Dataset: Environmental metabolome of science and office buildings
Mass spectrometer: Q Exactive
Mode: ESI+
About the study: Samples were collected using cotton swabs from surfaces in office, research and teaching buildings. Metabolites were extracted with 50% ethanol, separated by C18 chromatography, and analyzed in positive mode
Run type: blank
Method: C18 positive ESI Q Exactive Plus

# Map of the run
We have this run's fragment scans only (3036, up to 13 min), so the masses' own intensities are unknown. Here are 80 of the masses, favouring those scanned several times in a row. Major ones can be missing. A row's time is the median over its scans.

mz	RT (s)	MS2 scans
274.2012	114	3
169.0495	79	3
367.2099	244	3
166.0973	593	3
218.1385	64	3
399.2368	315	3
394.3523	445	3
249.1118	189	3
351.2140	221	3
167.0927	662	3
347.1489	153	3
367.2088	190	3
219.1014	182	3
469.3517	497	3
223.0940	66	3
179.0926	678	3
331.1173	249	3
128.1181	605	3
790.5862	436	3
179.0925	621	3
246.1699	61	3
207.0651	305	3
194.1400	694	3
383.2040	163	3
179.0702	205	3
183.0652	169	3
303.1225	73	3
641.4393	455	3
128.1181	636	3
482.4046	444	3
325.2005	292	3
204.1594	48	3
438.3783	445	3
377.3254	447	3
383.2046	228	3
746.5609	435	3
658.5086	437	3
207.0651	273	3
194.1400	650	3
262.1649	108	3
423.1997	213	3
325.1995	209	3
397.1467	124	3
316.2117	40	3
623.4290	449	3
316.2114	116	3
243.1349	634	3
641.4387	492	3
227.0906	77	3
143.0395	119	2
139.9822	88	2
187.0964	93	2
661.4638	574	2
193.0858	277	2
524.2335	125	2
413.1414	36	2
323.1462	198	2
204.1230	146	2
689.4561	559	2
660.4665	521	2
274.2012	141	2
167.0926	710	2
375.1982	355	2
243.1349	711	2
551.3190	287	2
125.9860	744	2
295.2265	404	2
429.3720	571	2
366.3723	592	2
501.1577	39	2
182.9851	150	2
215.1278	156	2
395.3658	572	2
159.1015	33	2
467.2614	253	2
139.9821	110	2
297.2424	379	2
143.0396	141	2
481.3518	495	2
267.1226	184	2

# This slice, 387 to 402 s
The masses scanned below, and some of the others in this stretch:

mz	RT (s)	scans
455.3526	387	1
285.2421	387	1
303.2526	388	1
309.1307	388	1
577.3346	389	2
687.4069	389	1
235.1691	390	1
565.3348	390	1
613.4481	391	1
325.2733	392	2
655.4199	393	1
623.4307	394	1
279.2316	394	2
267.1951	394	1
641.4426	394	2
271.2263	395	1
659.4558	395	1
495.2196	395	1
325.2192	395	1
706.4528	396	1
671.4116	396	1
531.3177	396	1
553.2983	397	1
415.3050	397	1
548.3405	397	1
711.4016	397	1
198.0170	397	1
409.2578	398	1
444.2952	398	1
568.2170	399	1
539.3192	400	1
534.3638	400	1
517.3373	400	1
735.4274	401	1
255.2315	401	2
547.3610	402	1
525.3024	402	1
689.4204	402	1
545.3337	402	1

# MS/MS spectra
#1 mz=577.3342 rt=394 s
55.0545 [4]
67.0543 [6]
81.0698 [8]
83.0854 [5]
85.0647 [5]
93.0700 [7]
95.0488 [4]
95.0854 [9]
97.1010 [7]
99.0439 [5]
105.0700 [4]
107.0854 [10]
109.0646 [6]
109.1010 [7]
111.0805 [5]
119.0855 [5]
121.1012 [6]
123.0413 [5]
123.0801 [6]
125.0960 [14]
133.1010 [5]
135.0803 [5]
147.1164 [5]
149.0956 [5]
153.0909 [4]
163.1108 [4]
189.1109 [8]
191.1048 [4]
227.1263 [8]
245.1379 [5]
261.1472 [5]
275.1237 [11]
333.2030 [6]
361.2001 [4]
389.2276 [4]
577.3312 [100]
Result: Ion C30H50NaO9+, likely [M+Na]+ of C30H50O9; structure open. A better scan would help confirm this. Confidence 0.71.
Assigned peaks:
55.0545 C4H7+
67.0543 C5H7+
81.0698 C6H9+
83.0854 C6H11+
85.0647 C5H9O+
93.0700 C7H9+
95.0488 C6H7O+
95.0854 C7H11+
97.1010 C7H13+
99.0439 C5H7O2+
105.0700 C8H9+
107.0854 C8H11+
109.0646 C7H9O+
109.1010 C8H13+
111.0805 C7H11O+
119.0855 C9H11+
123.0413 C5H8NaO2+
133.1010 C10H13+
135.0803 C9H11O+
147.1164 C11H15+
149.0956 C10H13O+
153.0909 C9H13O2+
163.1108 C11H15O+
191.1048 C10H16NaO2+
245.1379 C12H21O5+
333.2030 C18H30NaO4+
361.2001 C21H29O5+
577.3312 precursor

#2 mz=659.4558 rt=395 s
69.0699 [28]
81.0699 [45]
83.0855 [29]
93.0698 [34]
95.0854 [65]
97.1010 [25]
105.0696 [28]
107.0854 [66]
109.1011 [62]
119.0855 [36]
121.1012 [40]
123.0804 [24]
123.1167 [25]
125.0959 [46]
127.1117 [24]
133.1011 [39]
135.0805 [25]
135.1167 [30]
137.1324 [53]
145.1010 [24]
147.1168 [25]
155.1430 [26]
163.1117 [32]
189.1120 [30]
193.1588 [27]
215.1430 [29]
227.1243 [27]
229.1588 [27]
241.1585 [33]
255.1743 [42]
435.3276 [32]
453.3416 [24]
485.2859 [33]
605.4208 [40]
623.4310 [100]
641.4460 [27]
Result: Neutral losses: H2O to 641.4460. Small ions: 163.1117 C11H15O+, 155.1430 C10H19O+, 147.1168 C11H15+, 145.1010 C11H13+, 137.1324 C10H17+, 135.1167 C10H15+, 135.0805 C9H11O+, 133.1011 C10H13+, 127.1117 C8H15O+, 123.1167 C9H15+, 119.0855 C9H11+, 109.1011 C8H13+, 107.0854 C8H11+, 105.0696 C8H9+, 97.1010 C7H13+, 95.0854 C7H11+, 93.0698 C7H9+, 83.0855 C6H11+, 81.0699 C6H9+, 69.0699 C5H9+.

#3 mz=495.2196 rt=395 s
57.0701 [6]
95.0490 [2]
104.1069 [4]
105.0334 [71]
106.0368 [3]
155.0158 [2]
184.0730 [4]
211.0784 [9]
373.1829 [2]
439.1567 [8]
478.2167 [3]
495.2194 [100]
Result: Neutral losses: C4H8 to 439.1567. Small ions: 57.0701 C4H9+.

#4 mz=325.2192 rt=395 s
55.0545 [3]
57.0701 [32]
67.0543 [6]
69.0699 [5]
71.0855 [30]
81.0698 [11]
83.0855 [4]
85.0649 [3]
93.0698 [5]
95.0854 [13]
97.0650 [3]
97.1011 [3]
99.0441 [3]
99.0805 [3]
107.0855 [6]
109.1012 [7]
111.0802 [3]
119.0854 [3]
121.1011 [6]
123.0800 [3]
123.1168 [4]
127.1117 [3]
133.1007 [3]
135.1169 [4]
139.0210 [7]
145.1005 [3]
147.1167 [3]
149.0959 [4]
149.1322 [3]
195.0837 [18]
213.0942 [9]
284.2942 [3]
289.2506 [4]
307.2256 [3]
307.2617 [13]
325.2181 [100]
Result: Best ion formula, uncertain: C19H33O2S+. Confidence 0.54.
Assigned peaks:
55.0545 C4H7+
57.0701 C4H9+
67.0543 C5H7+
69.0699 C5H9+
71.0855 C5H11+
81.0698 C6H9+
83.0855 C6H11+
85.0649 C5H9O+
93.0698 C7H9+
95.0854 C7H11+
97.0650 C6H9O+
97.1011 C7H13+
99.0441 C5H7O2+
99.0805 C6H11O+
107.0855 C8H11+
109.1012 C8H13+
111.0802 C7H11O+
119.0854 C9H11+
123.1168 C9H15+
127.1117 C8H15O+
133.1007 C10H13+
135.1169 C10H15+
139.0210 C7H7OS+
145.1005 C11H13+
147.1167 C11H15+
149.0959 C10H13O+
149.1322 C11H17+
195.0837 C11H15OS+
213.0942 C11H17O2S+
325.2181 precursor
Structure candidates for C19H32O2S [M+H]+, most likely first:
CC(C)=CCCC(C)=CCCC(C)=CCSC(C)CC(=O)O (0.05)
CSC(C)CC(=O)CC(C=O)CCC1C(C)=CCCC1(C)C (0.05)
other (0.90)

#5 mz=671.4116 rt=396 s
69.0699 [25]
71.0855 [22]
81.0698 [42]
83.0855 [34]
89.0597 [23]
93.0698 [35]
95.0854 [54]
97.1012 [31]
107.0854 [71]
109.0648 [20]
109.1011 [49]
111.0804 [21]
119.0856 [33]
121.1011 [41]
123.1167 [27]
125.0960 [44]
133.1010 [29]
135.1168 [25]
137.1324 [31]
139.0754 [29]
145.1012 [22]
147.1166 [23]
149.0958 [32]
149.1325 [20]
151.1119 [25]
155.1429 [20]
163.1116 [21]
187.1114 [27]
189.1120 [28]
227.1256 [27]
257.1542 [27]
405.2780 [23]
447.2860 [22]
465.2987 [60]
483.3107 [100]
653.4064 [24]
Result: Small ions: 163.1116 C11H15O+, 155.1429 C10H19O+, 151.1119 C10H15O+, 149.1325 C11H17+, 149.0958 C10H13O+, 147.1166 C11H15+, 145.1012 C11H13+, 139.0754 C8H11O2+, 137.1324 C10H17+, 135.1168 C10H15+, 133.1010 C10H13+, 123.1167 C9H15+, 119.0856 C9H11+, 111.0804 C7H11O+, 109.1011 C8H13+, 109.0648 C7H9O+, 107.0854 C8H11+, 97.1012 C7H13+, 95.0854 C7H11+, 93.0698 C7H9+, 89.0597 C4H9O2+, 83.0855 C6H11+, 81.0698 C6H9+, 71.0855 C5H11+, 69.0699 C5H9+. Tentative formulas, best first: C37H60NaO9+, score 0.22.

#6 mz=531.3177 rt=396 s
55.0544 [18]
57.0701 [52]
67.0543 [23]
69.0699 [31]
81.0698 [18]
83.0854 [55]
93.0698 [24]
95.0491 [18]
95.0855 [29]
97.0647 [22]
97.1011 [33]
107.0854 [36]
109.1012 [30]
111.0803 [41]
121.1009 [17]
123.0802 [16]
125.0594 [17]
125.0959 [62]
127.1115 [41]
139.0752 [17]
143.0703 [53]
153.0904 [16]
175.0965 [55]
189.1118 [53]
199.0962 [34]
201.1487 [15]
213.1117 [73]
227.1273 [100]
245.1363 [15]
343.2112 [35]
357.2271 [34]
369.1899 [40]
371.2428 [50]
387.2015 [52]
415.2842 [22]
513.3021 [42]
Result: Best ion formula, uncertain: C27H47O10+.
Assigned peaks:
55.0544 C4H7+
57.0701 C4H9+
67.0543 C5H7+
69.0699 C5H9+
81.0698 C6H9+
83.0854 C6H11+
93.0698 C7H9+
95.0491 C6H7O+
95.0855 C7H11+
97.0647 C6H9O+
97.1011 C7H13+
107.0854 C8H11+
109.1012 C8H13+
111.0803 C7H11O+
125.0594 C7H9O2+
127.1115 C8H15O+
139.0752 C8H11O2+
143.0703 C7H11O3+
153.0904 C9H13O2+
175.0965 C8H15O4+
189.1118 C9H17O4+
199.0962 C10H15O4+
201.1487 C11H21O3+
213.1117 C11H17O4+
227.1273 C12H19O4+
343.2112 C18H31O6+
357.2271 C19H33O6+
369.1899 C19H29O7+
371.2428 C20H35O6+
387.2015 C19H31O8+
415.2842 C26H39O4+

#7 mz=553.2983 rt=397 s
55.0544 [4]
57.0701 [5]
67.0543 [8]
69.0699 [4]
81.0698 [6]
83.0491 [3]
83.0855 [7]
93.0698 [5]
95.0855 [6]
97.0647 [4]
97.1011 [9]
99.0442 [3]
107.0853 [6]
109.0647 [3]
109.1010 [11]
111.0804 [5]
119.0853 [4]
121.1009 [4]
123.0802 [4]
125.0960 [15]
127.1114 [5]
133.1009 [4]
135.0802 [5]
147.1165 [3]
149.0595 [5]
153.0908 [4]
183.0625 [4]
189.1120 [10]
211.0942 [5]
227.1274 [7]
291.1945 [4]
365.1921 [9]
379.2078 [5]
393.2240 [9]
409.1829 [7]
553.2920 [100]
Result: Small ions: 147.1165 C11H15+, 135.0802 C9H11O+, 133.1009 C10H13+, 127.1114 C8H15O+, 119.0853 C9H11+, 111.0804 C7H11O+, 109.1010 C8H13+, 109.0647 C7H9O+, 107.0853 C8H11+, 99.0442 C5H7O2+, 97.1011 C7H13+, 97.0647 C6H9O+, 95.0855 C7H11+, 93.0698 C7H9+, 83.0855 C6H11+, 83.0491 C5H7O+, 81.0698 C6H9+, 69.0699 C5H9+, 67.0543 C5H7+, 57.0701 C4H9+, 55.0544 C4H7+. Tentative formulas, best first: C27H46NaO10+, score 0.31.

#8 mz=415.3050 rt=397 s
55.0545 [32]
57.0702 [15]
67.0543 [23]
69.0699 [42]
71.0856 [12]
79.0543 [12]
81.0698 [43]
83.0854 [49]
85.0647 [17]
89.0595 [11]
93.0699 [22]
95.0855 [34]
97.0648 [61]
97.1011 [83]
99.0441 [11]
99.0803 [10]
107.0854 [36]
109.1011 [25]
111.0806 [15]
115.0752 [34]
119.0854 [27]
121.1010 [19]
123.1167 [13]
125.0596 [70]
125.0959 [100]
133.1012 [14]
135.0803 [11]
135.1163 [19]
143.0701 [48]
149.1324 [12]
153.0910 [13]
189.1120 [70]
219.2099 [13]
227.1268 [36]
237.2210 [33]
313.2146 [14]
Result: Best ion formula, uncertain: C23H43O6+. This ion alone may not settle the call. Confidence 0.71.
Assigned peaks:
55.0545 C4H7+
57.0702 C4H9+
67.0543 C5H7+
69.0699 C5H9+
71.0856 C5H11+
79.0543 C6H7+
81.0698 C6H9+
83.0854 C6H11+
85.0647 C5H9O+
93.0699 C7H9+
95.0855 C7H11+
97.0648 C6H9O+
97.1011 C7H13+
99.0441 C5H7O2+
99.0803 C6H11O+
107.0854 C8H11+
109.1011 C8H13+
111.0806 C7H11O+
115.0752 C6H11O2+
119.0854 C9H11+
123.1167 C9H15+
125.0596 C7H9O2+
133.1012 C10H13+
135.0803 C9H11O+
135.1163 C10H15+
143.0701 C7H11O3+
149.1324 C11H17+
153.0910 C9H13O2+
189.1120 C9H17O4+
219.2099 C16H27+
227.1268 C12H19O4+
237.2210 C16H29O+

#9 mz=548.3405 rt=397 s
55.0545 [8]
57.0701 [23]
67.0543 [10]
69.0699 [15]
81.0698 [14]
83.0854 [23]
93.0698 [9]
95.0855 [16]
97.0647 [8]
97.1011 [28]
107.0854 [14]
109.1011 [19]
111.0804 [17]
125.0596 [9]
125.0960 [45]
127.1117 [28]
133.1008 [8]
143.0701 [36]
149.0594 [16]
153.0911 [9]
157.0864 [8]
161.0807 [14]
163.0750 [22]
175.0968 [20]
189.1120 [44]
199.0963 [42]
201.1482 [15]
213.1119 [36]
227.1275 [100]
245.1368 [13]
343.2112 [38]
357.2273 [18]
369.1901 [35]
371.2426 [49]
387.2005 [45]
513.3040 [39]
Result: Best ion formula, uncertain: C27H50NO10+.
Assigned peaks:
55.0545 C4H7+
57.0701 C4H9+
67.0543 C5H7+
69.0699 C5H9+
81.0698 C6H9+
83.0854 C6H11+
93.0698 C7H9+
95.0855 C7H11+
97.0647 C6H9O+
97.1011 C7H13+
107.0854 C8H11+
109.1011 C8H13+
111.0804 C7H11O+
125.0596 C7H9O2+
127.1117 C8H15O+
133.1008 C10H13+
143.0701 C7H11O3+
149.0594 C9H9O2+
153.0911 C9H13O2+
157.0864 C8H13O3+
161.0807 C7H13O4+
163.0750 C10H11O2+
175.0968 C8H15O4+
189.1120 C9H17O4+
199.0963 C10H15O4+
201.1482 C11H21O3+
213.1119 C11H17O4+
227.1275 C12H19O4+
343.2112 C18H31O6+
357.2273 C19H33O6+
371.2426 C20H35O6+
387.2005 C19H31O8+
513.3040 C27H45O9+

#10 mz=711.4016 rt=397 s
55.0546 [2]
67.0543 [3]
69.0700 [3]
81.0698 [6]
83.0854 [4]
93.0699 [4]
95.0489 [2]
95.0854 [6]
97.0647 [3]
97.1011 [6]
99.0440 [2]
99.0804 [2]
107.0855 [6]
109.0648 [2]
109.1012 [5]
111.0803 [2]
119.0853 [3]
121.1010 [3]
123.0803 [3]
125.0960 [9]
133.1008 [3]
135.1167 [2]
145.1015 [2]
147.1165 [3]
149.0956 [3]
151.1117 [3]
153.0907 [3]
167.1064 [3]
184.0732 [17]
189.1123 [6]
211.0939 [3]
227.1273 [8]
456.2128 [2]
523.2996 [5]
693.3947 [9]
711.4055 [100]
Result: Small ions: 151.1117 C10H15O+, 149.0956 C10H13O+, 147.1165 C11H15+, 145.1015 C11H13+, 135.1167 C10H15+, 133.1008 C10H13+, 119.0853 C9H11+, 111.0803 C7H11O+, 109.1012 C8H13+, 109.0648 C7H9O+, 107.0855 C8H11+, 99.0804 C6H11O+, 99.0440 C5H7O2+, 97.1011 C7H13+, 97.0647 C6H9O+, 95.0854 C7H11+, 95.0489 C6H7O+, 93.0699 C7H9+, 83.0854 C6H11+, 81.0698 C6H9+, 69.0700 C5H9+, 67.0543 C5H7+, 55.0546 C4H7+. Tentative formulas, best first: C48H55O5+, score 0.26.

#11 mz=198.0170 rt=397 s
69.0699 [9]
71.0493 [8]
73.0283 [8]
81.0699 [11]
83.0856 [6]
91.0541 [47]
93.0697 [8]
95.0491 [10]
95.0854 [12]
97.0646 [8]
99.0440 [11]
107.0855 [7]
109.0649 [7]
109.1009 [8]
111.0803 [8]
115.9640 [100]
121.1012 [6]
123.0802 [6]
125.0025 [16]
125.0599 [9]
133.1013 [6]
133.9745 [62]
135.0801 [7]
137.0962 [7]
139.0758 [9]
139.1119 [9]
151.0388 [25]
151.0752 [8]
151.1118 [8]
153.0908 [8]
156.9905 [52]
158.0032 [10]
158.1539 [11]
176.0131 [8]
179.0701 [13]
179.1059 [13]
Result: Small ions: 73.0283 C3H5O2+.

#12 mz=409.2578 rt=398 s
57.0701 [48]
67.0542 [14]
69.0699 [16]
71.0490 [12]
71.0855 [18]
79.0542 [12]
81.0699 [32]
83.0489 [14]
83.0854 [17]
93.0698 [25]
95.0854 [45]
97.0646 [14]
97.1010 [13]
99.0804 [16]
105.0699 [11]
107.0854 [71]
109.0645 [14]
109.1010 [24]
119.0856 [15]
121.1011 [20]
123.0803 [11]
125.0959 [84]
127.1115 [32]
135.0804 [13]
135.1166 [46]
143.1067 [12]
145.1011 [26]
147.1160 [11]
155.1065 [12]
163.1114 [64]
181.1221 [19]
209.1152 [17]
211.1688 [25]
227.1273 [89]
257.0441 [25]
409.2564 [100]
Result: Tentative formulas, best first: C23H37O6+, score 0.85. Assuming C23H37O6+: peaks explained: 227.1273 C12H19O4+, 211.1688 C13H23O2+, 181.1221 C11H17O2+, 163.1114 C11H15O+, 155.1065 C9H15O2+, 147.1160 C11H15+, 145.1011 C11H13+, 143.1067 C8H15O2+, 135.1166 C10H15+, 135.0804 C9H11O+, 127.1115 C8H15O+, 119.0856 C9H11+, 109.1010 C8H13+, 109.0645 C7H9O+, 107.0854 C8H11+, 105.0699 C8H9+, 99.0804 C6H11O+, 97.1010 C7H13+, 97.0646 C6H9O+, 95.0854 C7H11+, 93.0698 C7H9+, 83.0854 C6H11+, 83.0489 C5H7O+, 81.0699 C6H9+, 79.0542 C6H7+, 71.0855 C5H11+, 71.0490 C4H7O+, 69.0699 C5H9+, 67.0542 C5H7+, 57.0701 C4H9+. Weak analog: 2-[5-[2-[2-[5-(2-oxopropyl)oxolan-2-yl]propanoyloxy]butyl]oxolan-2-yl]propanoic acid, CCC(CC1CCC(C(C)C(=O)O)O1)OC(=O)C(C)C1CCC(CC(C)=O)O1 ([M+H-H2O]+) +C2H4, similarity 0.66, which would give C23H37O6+.

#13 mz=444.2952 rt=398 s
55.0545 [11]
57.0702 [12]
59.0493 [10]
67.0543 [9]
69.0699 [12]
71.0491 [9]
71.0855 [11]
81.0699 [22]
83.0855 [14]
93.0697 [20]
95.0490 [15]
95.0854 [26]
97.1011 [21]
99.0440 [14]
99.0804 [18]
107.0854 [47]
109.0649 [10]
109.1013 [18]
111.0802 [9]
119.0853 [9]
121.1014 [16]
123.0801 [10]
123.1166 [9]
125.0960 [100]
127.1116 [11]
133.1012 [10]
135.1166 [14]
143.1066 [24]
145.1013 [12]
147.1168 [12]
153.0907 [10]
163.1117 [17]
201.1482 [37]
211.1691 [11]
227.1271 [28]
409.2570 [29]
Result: Ion C23H42NO7+, likely [M+NH4]+ of C23H38O7; structure open. A better scan would help confirm this. Confidence 0.89.
Assigned peaks:
55.0545 C4H7+
57.0702 C4H9+
59.0493 C3H7O+
67.0543 C5H7+
69.0699 C5H9+
71.0491 C4H7O+
71.0855 C5H11+
81.0699 C6H9+
83.0855 C6H11+
93.0697 C7H9+
95.0490 C6H7O+
95.0854 C7H11+
97.1011 C7H13+
99.0440 C5H7O2+
99.0804 C6H11O+
107.0854 C8H11+
109.0649 C7H9O+
109.1013 C8H13+
111.0802 C7H11O+
119.0853 C9H11+
123.1166 C9H15+
127.1116 C8H15O+
133.1012 C10H13+
135.1166 C10H15+
143.1066 C8H15O2+
145.1013 C11H13+
147.1168 C11H15+
153.0907 C9H13O2+
163.1117 C11H15O+
201.1482 C11H21O3+
211.1691 C13H23O2+
227.1271 C12H19O4+
409.2570 C23H37O6+

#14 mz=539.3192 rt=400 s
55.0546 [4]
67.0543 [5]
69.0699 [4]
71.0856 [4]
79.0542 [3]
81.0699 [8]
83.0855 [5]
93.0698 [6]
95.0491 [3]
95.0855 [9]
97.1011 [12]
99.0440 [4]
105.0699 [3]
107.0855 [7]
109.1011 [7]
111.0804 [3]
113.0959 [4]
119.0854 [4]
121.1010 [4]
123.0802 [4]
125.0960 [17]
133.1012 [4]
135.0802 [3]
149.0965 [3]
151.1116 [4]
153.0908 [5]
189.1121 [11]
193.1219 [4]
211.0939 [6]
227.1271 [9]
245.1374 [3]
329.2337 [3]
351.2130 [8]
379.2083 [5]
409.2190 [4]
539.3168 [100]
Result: Small ions: 151.1116 C10H15O+, 149.0965 C10H13O+, 135.0802 C9H11O+, 133.1012 C10H13+, 119.0854 C9H11+, 113.0959 C7H13O+, 111.0804 C7H11O+, 109.1011 C8H13+, 107.0855 C8H11+, 105.0699 C8H9+, 99.0440 C5H7O2+, 97.1011 C7H13+, 95.0855 C7H11+, 95.0491 C6H7O+, 93.0698 C7H9+, 83.0855 C6H11+, 81.0699 C6H9+, 79.0542 C6H7+, 71.0856 C5H11+, 69.0699 C5H9+, 67.0543 C5H7+, 55.0546 C4H7+. Tentative formulas, best first: C27H48NaO9+, score 0.22.

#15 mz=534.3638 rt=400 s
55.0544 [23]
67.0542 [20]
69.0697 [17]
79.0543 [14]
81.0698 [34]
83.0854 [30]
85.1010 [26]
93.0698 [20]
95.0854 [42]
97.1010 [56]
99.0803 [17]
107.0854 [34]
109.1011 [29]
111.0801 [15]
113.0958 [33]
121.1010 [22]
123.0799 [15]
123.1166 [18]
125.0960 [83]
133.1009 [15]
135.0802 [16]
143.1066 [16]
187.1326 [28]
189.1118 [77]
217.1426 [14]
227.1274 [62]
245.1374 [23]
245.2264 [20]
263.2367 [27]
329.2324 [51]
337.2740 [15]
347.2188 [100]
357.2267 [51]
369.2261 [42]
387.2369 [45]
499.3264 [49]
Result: The ion is C27H52NO9+. Confidence 0.93.
Assigned peaks:
55.0544 C4H7+
67.0542 C5H7+
69.0697 C5H9+
79.0543 C6H7+
81.0698 C6H9+
83.0854 C6H11+
85.1010 C6H13+
93.0698 C7H9+
95.0854 C7H11+
97.1010 C7H13+
99.0803 C6H11O+
107.0854 C8H11+
109.1011 C8H13+
111.0801 C7H11O+
113.0958 C7H13O+
123.1166 C9H15+
133.1009 C10H13+
135.0802 C9H11O+
143.1066 C8H15O2+
187.1326 C10H19O3+
189.1118 C9H17O4+
217.1426 C11H21O4+
227.1274 C12H19O4+
245.1374 C12H21O5+
245.2264 C18H29+
263.2367 C18H31O+
329.2324 C18H33O5+
337.2740 C21H37O3+
357.2267 C19H33O6+
387.2369 C20H35O7+
499.3264 C27H47O8+

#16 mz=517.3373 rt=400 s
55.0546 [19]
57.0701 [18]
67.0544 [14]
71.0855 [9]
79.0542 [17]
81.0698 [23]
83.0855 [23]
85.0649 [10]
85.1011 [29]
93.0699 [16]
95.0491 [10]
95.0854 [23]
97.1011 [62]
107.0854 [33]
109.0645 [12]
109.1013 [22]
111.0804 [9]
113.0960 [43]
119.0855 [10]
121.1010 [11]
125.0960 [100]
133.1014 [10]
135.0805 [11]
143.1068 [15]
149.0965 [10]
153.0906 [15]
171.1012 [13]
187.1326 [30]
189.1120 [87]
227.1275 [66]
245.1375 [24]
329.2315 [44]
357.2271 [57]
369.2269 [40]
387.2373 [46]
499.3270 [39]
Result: Best ion formula, uncertain: C27H49O9+. This ion alone may not settle the call. Confidence 0.52.
Assigned peaks:
55.0546 C4H7+
57.0701 C4H9+
67.0544 C5H7+
71.0855 C5H11+
79.0542 C6H7+
81.0698 C6H9+
83.0855 C6H11+
85.0649 C5H9O+
85.1011 C6H13+
93.0699 C7H9+
95.0491 C6H7O+
95.0854 C7H11+
97.1011 C7H13+
107.0854 C8H11+
109.0645 C7H9O+
109.1013 C8H13+
111.0804 C7H11O+
113.0960 C7H13O+
119.0855 C9H11+
133.1014 C10H13+
135.0805 C9H11O+
143.1068 C8H15O2+
149.0965 C10H13O+
153.0906 C9H13O2+
171.1012 C9H15O3+
187.1326 C10H19O3+
189.1120 C9H17O4+
227.1275 C12H19O4+
245.1375 C12H21O5+
329.2315 C18H33O5+
357.2271 C19H33O6+
369.2269 C20H33O6+
387.2373 C20H35O7+
499.3270 C27H47O8+

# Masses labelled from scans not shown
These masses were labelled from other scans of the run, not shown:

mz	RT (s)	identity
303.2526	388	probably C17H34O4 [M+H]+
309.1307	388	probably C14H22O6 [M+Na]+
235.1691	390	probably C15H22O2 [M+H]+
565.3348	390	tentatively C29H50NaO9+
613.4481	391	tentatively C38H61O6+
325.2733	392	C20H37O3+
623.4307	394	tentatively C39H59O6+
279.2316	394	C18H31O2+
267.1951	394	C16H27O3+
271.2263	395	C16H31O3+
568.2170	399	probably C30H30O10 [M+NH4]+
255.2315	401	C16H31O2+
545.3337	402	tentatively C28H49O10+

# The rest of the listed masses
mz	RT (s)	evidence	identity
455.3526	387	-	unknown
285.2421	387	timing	probably [M+H-H2O]+ of the molecule that gives 303.2526 (C17H34O4)
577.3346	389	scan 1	probably C30H50O9 [M+Na]+
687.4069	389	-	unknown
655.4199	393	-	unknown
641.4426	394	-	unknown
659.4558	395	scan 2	unknown
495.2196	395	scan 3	unknown
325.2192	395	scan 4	tentatively C19H33O2S+
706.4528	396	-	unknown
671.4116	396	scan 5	unknown
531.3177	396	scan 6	tentatively C27H47O10+
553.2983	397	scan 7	unknown
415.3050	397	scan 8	tentatively C23H43O6+
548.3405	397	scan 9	tentatively C27H50NO10+
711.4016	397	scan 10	unknown
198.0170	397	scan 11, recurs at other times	unknown (perhaps background, or a peak's tail)
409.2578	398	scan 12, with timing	probably [M+H-H2O]+ of the molecule that gives 444.2952 (C23H38O7)
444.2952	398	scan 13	probably C23H38O7 [M+NH4]+
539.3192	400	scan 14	unknown
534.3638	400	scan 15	C27H52NO9+
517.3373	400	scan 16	tentatively C27H49O9+
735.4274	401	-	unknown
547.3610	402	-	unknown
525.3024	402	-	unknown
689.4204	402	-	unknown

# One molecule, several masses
- At 388 s, 2 masses probably come from one molecule, C17H34O4: 303.2526 [M+H]+ and 285.2421 [M+H-H2O]+.
- At 398 s, 2 masses probably come from one molecule, C23H38O7: 444.2952 [M+NH4]+ and 409.2578 [M+H-H2O]+.